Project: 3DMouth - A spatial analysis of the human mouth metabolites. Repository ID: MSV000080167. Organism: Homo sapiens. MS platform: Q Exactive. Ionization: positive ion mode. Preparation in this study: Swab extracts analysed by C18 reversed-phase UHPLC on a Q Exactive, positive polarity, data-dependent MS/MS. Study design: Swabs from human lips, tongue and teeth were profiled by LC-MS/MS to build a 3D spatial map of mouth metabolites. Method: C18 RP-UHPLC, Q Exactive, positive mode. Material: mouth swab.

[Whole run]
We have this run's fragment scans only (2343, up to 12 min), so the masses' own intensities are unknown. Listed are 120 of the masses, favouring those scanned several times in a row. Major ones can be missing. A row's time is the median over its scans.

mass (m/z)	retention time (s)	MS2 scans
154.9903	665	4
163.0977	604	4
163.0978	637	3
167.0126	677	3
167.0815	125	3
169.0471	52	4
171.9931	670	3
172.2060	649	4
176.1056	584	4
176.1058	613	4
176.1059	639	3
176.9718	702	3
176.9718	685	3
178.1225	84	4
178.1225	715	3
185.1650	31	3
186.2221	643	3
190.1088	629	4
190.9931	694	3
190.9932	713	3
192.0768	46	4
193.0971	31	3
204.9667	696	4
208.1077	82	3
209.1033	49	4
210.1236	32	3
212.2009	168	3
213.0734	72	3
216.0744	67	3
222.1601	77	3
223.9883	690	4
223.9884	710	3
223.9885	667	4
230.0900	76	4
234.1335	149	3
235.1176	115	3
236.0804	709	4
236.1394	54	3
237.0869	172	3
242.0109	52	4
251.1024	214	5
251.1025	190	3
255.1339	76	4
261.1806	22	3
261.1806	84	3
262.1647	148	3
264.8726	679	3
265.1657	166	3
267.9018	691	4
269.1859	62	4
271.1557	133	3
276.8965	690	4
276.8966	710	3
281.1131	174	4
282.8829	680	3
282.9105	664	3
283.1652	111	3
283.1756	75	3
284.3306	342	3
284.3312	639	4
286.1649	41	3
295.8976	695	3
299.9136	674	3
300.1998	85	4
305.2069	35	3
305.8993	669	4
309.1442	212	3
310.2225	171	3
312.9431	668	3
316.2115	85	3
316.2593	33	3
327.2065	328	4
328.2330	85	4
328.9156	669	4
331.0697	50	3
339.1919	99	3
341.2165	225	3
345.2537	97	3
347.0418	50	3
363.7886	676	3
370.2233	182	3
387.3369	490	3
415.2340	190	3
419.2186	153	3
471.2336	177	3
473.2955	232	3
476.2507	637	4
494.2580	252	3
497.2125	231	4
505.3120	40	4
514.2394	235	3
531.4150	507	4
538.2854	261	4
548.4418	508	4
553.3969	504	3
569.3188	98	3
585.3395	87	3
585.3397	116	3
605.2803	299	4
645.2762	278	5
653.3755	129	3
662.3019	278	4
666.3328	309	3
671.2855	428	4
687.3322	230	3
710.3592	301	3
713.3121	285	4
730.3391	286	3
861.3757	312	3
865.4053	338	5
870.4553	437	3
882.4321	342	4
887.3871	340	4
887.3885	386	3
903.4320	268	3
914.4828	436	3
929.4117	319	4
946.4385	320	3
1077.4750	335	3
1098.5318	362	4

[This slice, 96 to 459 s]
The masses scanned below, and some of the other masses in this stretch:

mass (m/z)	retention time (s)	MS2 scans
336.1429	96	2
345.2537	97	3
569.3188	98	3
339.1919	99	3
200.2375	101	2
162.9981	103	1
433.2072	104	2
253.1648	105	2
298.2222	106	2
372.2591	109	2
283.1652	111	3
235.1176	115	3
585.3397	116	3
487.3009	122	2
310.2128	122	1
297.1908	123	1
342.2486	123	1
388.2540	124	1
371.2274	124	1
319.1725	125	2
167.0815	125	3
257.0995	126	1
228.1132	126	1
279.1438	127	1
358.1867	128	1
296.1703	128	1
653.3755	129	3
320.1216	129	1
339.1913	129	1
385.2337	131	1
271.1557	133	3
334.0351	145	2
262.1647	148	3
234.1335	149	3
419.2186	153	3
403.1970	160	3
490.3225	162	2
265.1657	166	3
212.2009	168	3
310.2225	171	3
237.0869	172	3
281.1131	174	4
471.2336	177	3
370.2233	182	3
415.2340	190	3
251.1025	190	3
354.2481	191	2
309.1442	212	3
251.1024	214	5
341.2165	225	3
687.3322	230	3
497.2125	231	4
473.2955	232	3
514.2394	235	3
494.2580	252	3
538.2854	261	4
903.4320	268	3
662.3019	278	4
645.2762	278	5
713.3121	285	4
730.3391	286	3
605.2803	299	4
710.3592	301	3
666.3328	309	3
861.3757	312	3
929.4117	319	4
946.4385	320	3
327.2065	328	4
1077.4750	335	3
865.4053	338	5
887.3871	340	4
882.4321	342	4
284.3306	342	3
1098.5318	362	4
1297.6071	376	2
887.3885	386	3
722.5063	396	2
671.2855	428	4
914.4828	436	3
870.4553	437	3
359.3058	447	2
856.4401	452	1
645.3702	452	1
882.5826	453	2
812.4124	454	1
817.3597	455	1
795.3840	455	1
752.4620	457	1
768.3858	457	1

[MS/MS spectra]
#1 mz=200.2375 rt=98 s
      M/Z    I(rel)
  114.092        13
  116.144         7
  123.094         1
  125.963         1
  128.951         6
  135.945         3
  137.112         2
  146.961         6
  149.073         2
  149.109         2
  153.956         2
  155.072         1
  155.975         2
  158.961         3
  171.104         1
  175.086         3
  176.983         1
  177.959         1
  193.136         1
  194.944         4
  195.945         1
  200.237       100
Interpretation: Tentative composition C13H30N+.

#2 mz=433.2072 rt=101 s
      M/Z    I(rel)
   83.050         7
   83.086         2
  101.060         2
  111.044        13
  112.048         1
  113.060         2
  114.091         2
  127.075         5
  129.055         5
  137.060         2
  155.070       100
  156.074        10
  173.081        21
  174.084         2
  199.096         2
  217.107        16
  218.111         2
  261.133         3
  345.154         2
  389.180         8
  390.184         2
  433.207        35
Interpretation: Fragment formulas: 389.180 C18H29O9+, 217.107 C10H17O5+, 129.055 C6H9O3+, 127.075 C7H11O2+, 111.044 C6H7O2+, 83.050 C5H7O+. [M+H]+ of C20H32O10; best candidate, uncertain: 1,4,7,14,17,20-hexaoxacyclohexacosane-8,13,21,26-tetrone, O=C1CCCCC(=O)OCCOCCOC(=O)CCCCC(=O)OCCOCCO1. Estimated probability 0.67.
Candidates for C20H32O10 [M+H]+, with the chance of each:
1,4,7,14,17,20-hexaoxacyclohexacosane-8,13,21,26-tetrone, O=C1CCCCC(=O)OCCOCCOC(=O)CCCCC(=O)OCCOCCO1, p=67%
not listed, p=33%

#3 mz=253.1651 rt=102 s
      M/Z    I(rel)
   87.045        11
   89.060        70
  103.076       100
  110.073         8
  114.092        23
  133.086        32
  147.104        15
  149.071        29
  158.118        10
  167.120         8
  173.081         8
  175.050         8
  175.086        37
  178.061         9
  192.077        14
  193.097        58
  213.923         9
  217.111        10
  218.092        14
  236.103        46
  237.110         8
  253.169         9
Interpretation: Fragments: 103.076 C5H11O2+, 89.060 C4H9O2+. C11H25O6+; most likely C11H24O6 as [M+H]+. No structure assigned. Some main peaks are unassigned, so the spectrum may be mixed.

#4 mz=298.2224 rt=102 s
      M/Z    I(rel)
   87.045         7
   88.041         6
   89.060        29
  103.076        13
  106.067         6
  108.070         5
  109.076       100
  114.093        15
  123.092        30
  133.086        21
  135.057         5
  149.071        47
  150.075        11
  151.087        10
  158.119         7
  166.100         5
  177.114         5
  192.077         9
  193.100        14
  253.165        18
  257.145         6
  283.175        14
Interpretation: Precursor loses C2H7N to 253.165. Tentative composition C13H32NO6+. A better scan would help confirm this. Some main peaks are unassigned, so the spectrum may be mixed.

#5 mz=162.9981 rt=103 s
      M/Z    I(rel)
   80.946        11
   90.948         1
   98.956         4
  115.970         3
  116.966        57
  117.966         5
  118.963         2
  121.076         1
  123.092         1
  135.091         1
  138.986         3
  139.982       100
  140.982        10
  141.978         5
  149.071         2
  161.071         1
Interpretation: Reads as inorganic or metal-containing ion. Estimated probability 0.80.

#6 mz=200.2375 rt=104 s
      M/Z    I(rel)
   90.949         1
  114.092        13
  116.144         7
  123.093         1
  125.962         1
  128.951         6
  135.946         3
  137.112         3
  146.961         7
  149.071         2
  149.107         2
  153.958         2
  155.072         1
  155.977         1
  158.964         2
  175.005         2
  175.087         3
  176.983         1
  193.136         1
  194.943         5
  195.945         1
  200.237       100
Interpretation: Tentative composition C13H30N+.

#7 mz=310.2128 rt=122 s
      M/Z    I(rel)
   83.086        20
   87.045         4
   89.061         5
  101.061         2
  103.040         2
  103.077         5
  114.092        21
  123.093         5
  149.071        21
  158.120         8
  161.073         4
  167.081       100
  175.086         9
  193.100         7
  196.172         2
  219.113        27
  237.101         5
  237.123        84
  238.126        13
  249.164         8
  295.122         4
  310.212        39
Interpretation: Formula candidates: C16H28N3O3+, score 0.55. If right, neutral C16H27N3O3, [M+H]+. If C16H28N3O3+: fragment formulas: 237.123 C12H17N2O3+, 167.081 C8H11N2O2+, 149.071 C8H9N2O+.

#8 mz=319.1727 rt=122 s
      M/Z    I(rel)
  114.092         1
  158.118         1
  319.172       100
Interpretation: Composition C13H28NaO7+; not identified further. This ion alone may not settle the call.

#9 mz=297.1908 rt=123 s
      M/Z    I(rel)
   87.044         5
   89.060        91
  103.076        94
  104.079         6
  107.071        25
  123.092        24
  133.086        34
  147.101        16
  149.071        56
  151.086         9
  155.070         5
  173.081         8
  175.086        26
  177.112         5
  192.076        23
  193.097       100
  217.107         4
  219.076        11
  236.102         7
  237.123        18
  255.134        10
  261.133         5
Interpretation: Assigned product ions: 103.076 C5H11O2+, 89.060 C4H9O2+. Composition C13H29O7+; not identified further. Estimated probability 0.99.

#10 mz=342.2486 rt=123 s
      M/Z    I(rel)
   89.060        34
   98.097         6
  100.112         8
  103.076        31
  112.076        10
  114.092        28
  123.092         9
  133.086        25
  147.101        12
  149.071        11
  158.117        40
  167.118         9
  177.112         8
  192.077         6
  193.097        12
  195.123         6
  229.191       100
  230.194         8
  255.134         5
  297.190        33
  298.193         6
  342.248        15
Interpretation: Precursor loses C2H7N to 297.190. Tentative composition C15H36NO7+. A better scan would help confirm this. Estimated probability 0.81.

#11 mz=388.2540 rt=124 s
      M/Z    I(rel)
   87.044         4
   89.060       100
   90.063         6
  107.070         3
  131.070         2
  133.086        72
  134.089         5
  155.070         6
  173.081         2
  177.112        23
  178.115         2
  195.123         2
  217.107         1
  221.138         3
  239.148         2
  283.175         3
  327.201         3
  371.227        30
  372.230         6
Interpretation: Precursor loses NH3 to 371.227. Assigned ions: 133.086 C6H13O3+, 89.060 C4H9O2+. Likely Octaethylene glycol, OCCOCCOCCOCCOCCOCCOCCOCCO (C16H34O9, [M+NH4]+). Estimated probability 0.90. Likely class: Organooxygen compounds.
Candidates for C16H34O9 [M+NH4]+, with the chance of each:
Octaethylene glycol, OCCOCCOCCOCCOCCOCCOCCOCCO, p=90%
not listed, p=10%

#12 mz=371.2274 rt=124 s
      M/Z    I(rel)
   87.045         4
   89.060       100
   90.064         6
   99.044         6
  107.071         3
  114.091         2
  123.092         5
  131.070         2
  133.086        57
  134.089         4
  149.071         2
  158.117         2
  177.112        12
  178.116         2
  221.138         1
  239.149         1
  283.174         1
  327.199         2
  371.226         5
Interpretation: Elutes with scan 11, and together they fit one molecule, C16H34O9, as [M+NH4]+ there and [M+H]+ here. Peaks explained: 177.112 C8H17O4+, 133.086 C6H13O3+, 99.044 C5H7O2+, 89.060 C4H9O2+. C16H34O9, seen as [M+H]+; assigned to Octaethylene glycol, OCCOCCOCCOCCOCCOCCOCCOCCO. Estimated probability 0.91. Likely class: Organooxygen compounds.
Candidates for C16H34O9 [M+H]+, with the chance of each:
Octaethylene glycol, OCCOCCOCCOCCOCCOCCOCCOCCO, p=91%
not listed, p=9%

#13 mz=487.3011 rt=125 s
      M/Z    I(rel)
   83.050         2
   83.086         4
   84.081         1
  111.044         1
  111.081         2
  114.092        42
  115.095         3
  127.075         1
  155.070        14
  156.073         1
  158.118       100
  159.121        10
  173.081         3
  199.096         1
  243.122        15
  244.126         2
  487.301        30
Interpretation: Formula candidates: C24H43N2O8+, score 0.33.

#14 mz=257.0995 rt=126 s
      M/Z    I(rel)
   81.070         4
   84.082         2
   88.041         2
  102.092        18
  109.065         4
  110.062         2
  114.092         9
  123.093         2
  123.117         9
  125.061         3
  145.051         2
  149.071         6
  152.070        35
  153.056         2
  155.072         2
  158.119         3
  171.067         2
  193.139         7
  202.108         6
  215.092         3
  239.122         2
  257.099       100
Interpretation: Tentative composition C10H18NaO6+. This ion alone may not settle the call.

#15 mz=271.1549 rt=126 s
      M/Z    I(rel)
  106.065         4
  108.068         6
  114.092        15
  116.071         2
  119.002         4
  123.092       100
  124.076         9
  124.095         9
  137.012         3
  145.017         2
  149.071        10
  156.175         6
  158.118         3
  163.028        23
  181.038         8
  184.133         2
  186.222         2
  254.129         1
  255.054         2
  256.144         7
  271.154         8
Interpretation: Peaks explained: 123.092 C7H11N2+, 114.092 C6H12NO+. Tentative composition C15H19N4O+. Estimated probability 0.54.
Candidates for C15H18N4O [M+H]+, with the chance of each:
1,3-bis(5-amino-2-methylphenyl)urea, Cc1ccc(N)cc1NC(=O)Nc1cc(N)ccc1C, p=23%
1,3-bis(3-amino-4-methylphenyl)urea, Cc1ccc(NC(=O)Nc2ccc(C)c(N)c2)cc1N, p=7%
not listed, p=70%

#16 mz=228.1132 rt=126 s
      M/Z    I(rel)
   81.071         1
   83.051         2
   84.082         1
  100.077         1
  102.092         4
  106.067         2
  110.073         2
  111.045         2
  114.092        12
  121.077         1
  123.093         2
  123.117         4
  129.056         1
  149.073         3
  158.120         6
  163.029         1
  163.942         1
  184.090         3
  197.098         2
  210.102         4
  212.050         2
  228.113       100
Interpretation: Precursor loses H2O to 210.102. Fragment formulas: 210.102 C13H12N3+, 106.067 C7H8N+, 83.051 C5H7O+. Tentative composition C13H14N3O+.

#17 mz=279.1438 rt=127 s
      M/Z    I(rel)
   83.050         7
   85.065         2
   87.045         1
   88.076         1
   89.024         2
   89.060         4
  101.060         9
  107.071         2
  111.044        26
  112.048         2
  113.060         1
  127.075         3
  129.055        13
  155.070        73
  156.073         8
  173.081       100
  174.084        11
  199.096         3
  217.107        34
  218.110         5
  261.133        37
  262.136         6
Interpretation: Precursor loses H2O to 261.133. Peaks explained: 261.133 C12H21O6+, 217.107 C10H17O5+, 111.044 C6H7O2+. [M+H]+ of C12H22O7; a weak lead is O=C(CCCCC(=O)OCCOCCO)OCCO or something close to it. Estimated probability 0.52.
Candidates for C12H22O7 [M+H]+, with the chance of each:
O=C(CCCCC(=O)OCCOCCO)OCCO, p=27%
6-[2-[2-(2-hydroxyethoxy)ethoxy]ethoxy]-6-oxohexanoic acid, O=C(O)CCCCC(=O)OCCOCCOCCO, p=3%
not listed, p=70%

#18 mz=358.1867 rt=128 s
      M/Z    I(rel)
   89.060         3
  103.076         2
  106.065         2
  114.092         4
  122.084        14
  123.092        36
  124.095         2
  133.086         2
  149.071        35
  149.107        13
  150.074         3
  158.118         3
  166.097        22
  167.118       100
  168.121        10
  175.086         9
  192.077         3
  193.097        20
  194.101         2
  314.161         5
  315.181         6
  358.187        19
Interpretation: Assigned ions: 167.118 C9H15N2O+, 166.097 C8H12N3O+, 149.071 C8H9N2O+, 123.092 C7H11N2+. C18H24N5O3+; most likely C18H23N5O3 as [M+H]+. No structure assigned. Estimated probability 0.87.

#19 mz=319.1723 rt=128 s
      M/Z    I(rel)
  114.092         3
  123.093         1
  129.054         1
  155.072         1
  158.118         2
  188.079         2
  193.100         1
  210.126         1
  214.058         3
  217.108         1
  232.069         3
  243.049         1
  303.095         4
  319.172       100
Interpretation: Tentative composition C13H28NaO7+. This ion alone may not settle the call.

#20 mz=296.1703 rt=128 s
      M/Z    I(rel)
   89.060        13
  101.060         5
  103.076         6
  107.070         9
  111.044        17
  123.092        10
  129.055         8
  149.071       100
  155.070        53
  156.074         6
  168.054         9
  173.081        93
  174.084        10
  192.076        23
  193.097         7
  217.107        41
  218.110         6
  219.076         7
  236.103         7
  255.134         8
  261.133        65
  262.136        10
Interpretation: Comes out with scan 17, and together they fit one molecule, C12H22O7, as [M+H]+ there and [M+NH4]+ here. That would make the ion C12H26NO7+.

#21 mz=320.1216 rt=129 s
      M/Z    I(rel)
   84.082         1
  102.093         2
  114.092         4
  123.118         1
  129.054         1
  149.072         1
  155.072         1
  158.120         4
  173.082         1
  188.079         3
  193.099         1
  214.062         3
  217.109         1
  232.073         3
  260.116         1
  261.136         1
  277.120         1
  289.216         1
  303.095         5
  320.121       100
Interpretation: Precursor loses NH3 to 303.095, C5H8O4 to 188.079. Assigned ions: 303.095 C13H16N2NaO5+, 232.073 C11H10N3O3+, 214.062 C11H8N3O2+, 188.079 C8H11N3NaO+, 114.092 C6H12NO+, 102.093 C5H12NO+. C13H19N3NaO5+; most likely C13H19N3O5 as [M+Na]+. No structure assigned. Estimated probability 0.77.

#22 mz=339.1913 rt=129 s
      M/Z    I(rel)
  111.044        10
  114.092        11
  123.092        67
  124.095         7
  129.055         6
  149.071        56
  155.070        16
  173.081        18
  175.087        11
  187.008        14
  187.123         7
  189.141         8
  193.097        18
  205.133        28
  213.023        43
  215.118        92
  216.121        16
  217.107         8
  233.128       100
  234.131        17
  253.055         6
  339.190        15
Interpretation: Fragments: 233.128 C13H17N2O2+, 205.133 C12H17N2O+, 149.071 C8H9N2O+, 123.092 C7H11N2+. C17H27N2O5+; most likely C17H26N2O5 as [M+H]+. No structure assigned. Estimated probability 0.78.

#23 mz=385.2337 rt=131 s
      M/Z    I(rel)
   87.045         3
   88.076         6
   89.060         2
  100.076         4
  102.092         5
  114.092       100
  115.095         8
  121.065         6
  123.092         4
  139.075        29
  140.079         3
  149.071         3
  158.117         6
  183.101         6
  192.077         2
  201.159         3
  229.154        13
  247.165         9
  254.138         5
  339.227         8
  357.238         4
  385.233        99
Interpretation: C19H33N2O6+; most likely C19H32N2O6 as [M+H]+. No structure assigned. A better scan would help confirm this. Estimated probability 0.74.

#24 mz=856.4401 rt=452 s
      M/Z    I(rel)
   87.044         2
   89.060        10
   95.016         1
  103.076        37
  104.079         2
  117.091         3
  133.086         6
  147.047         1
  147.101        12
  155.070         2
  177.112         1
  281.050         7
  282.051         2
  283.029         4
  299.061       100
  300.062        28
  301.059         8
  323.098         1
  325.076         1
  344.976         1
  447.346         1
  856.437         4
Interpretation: Reads as siloxane background ion. Estimated probability 0.95.

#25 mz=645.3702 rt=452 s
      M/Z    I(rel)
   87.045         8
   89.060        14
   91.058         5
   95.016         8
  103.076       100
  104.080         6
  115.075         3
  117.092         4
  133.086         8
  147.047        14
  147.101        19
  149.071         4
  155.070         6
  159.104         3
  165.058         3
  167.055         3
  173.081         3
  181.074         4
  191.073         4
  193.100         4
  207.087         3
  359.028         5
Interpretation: Small ions: 89.060 C4H9O2+, 87.045 C4H7O2+.

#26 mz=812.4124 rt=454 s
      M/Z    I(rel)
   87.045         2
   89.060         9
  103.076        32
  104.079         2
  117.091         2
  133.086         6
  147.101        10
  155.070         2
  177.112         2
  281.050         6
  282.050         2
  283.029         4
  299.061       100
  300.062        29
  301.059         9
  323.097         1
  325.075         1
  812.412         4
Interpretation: Reads as siloxane background ion. Estimated probability 0.95.

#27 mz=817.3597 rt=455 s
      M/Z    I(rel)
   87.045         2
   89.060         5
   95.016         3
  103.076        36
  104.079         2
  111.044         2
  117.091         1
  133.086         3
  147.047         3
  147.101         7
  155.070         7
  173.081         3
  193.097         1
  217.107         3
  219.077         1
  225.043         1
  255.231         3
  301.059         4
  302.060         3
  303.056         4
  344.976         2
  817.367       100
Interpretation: Small ions: 89.060 C4H9O2+, 87.045 C4H7O2+. Commonly read as 89.060 (polyethylene glycol unit), though other structures fit.

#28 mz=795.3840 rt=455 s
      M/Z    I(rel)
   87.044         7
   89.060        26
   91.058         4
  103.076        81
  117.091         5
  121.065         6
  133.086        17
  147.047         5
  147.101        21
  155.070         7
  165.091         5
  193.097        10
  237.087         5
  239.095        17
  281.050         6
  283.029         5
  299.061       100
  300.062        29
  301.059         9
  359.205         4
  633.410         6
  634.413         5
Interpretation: Small ions: 89.060 C4H9O2+, 87.044 C4H7O2+. Commonly read as 89.060 (polyethylene glycol unit), though other structures fit.

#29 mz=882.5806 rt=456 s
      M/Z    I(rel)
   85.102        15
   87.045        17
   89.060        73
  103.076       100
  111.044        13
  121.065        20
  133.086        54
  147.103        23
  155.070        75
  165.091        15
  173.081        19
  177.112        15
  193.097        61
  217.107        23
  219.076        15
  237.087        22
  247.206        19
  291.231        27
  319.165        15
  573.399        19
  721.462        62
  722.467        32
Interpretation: Fragment formulas: 103.076 C5H11O2+, 89.060 C4H9O2+. Tentative composition C44H84NO16+. Estimated probability 0.69.

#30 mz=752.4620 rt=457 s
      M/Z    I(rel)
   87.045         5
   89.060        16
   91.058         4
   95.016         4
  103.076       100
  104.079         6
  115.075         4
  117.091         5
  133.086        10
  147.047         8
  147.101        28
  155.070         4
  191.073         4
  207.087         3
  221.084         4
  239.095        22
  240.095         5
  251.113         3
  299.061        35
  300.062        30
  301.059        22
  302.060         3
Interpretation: Tentative composition C33H70NO17+. This spectrum alone may not be enough to confirm it. Estimated probability 0.62.

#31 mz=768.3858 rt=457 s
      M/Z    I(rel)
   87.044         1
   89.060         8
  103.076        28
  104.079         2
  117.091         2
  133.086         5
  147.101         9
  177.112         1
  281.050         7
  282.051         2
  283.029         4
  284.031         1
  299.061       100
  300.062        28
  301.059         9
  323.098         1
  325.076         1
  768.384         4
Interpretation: Reads as siloxane background ion. Estimated probability 0.95.

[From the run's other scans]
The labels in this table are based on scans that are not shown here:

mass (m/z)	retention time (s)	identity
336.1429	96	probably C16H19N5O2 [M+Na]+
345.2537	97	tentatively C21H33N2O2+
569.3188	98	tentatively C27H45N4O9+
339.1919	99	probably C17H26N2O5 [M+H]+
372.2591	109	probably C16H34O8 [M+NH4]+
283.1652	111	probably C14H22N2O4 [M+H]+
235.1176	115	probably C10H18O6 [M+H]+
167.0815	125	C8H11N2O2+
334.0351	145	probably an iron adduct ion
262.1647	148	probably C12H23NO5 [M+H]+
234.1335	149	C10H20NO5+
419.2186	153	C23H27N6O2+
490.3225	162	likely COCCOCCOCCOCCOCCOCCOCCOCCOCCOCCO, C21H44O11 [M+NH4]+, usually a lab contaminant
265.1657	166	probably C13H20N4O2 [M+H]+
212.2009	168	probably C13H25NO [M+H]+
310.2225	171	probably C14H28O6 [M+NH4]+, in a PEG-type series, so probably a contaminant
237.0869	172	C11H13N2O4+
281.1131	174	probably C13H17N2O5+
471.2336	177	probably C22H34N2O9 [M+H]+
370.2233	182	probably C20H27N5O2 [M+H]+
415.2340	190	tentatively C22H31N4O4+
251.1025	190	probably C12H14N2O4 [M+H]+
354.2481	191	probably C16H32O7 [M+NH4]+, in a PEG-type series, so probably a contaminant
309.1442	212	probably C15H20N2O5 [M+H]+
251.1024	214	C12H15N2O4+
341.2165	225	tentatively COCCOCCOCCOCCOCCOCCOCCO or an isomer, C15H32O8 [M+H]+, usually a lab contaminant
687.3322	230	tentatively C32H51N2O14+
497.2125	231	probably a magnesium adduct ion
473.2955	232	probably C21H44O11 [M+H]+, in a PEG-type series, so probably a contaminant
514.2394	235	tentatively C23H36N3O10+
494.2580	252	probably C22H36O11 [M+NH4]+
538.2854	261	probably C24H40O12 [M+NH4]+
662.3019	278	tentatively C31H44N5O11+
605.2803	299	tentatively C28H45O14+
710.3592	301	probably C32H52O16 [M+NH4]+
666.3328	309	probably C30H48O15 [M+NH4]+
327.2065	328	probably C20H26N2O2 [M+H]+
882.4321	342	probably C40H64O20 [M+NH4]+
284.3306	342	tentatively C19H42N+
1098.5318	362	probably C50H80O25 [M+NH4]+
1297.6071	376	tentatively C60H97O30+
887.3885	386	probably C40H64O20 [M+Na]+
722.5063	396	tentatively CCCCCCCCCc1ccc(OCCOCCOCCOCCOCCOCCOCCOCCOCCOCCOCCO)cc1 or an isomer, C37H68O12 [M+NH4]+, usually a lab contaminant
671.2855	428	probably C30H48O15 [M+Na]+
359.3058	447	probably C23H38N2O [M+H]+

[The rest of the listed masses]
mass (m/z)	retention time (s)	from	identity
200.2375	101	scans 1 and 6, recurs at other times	tentatively C13H30N+ (perhaps background, or a peak's tail)
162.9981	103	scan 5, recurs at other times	probably an inorganic or metal-containing ion (perhaps background, or a peak's tail)
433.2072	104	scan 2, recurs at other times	tentatively 1,4,7,14,17,20-hexaoxacyclohexacosane-8,13,21,26-tetrone, C20H32O10 [M+H]+, usually a lab contaminant (perhaps background, or a peak's tail)
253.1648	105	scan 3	probably C11H24O6 [M+H]+ (the spectrum may be mixed), in a PEG-type series, so probably a contaminant
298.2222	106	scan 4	tentatively C13H32NO6+ (the spectrum may be mixed), in a PEG-type series, so probably a contaminant
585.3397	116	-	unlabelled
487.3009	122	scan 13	unlabelled
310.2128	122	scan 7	unlabelled
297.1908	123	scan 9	C13H29O7+, in a PEG-type series, so probably a contaminant
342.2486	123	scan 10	tentatively C15H36NO7+, in a PEG-type series, so probably a contaminant
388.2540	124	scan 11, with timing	probably [M+NH4]+ of the molecule that gives 371.2274 (Octaethylene glycol), usually a lab contaminant
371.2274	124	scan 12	Octaethylene glycol, C16H34O9 [M+H]+, usually a lab contaminant
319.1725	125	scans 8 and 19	probably C13H28NaO7+
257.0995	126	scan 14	tentatively C10H18NaO6+
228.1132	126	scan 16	tentatively C13H14N3O+
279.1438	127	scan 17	tentatively O=C(CCCCC(=O)OCCOCCO)OCCO or an isomer, C12H22O7 [M+H]+, usually a lab contaminant
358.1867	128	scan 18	probably C18H23N5O3 [M+H]+
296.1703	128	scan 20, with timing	probably [M+NH4]+ of the molecule that gives 279.1438 (tentatively O=C(CCCCC(=O)OCCOCCO)OCCO or an isomer), usually a lab contaminant
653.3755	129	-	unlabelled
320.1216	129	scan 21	probably C13H19N3O5 [M+Na]+
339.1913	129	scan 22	probably C17H26N2O5 [M+H]+
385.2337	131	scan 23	probably C19H32N2O6 [M+H]+
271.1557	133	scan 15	tentatively C15H19N4O+
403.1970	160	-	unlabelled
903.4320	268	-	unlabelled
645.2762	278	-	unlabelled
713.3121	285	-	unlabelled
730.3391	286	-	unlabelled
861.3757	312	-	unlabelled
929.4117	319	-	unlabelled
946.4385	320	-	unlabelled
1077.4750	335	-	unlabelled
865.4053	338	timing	probably [M+H]+ of the molecule that gives 882.4321 (C40H64O20)
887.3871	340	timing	probably [M+Na]+ of the molecule that gives 882.4321 (C40H64O20)
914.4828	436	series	likely a PEG-type polymer or detergent, one of a series 44.026 Da apart in neutral mass
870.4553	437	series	likely a PEG-type polymer or detergent, one of a series 44.026 Da apart in neutral mass
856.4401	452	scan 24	probably a siloxane background ion, in a PEG-type series, so probably a contaminant
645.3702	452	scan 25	unlabelled
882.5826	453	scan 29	tentatively C44H84NO16+
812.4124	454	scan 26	probably a siloxane background ion, in a PEG-type series, so probably a contaminant
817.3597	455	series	likely a PEG-type polymer or detergent, one of a series 44.026 Da apart in neutral mass
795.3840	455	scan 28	unlabelled
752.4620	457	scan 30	tentatively C33H70NO17+
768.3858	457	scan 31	probably a siloxane background ion, in a PEG-type series, so probably a contaminant

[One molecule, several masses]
- At 124 s, 2 masses probably come from one molecule, Octaethylene glycol (C16H34O9), usually a lab contaminant: 371.2274 [M+H]+ and 388.2540 [M+NH4]+.
- At 127 s, 2 masses probably come from one molecule, tentatively O=C(CCCCC(=O)OCCOCCO)OCCO or an isomer (C12H22O7), usually a lab contaminant: 279.1438 [M+H]+ and 296.1703 [M+NH4]+.
- At 342 s, 3 masses probably come from one molecule, C40H64O20: 882.4321 [M+NH4]+, 865.4053 [M+H]+ and 887.3871 [M+Na]+.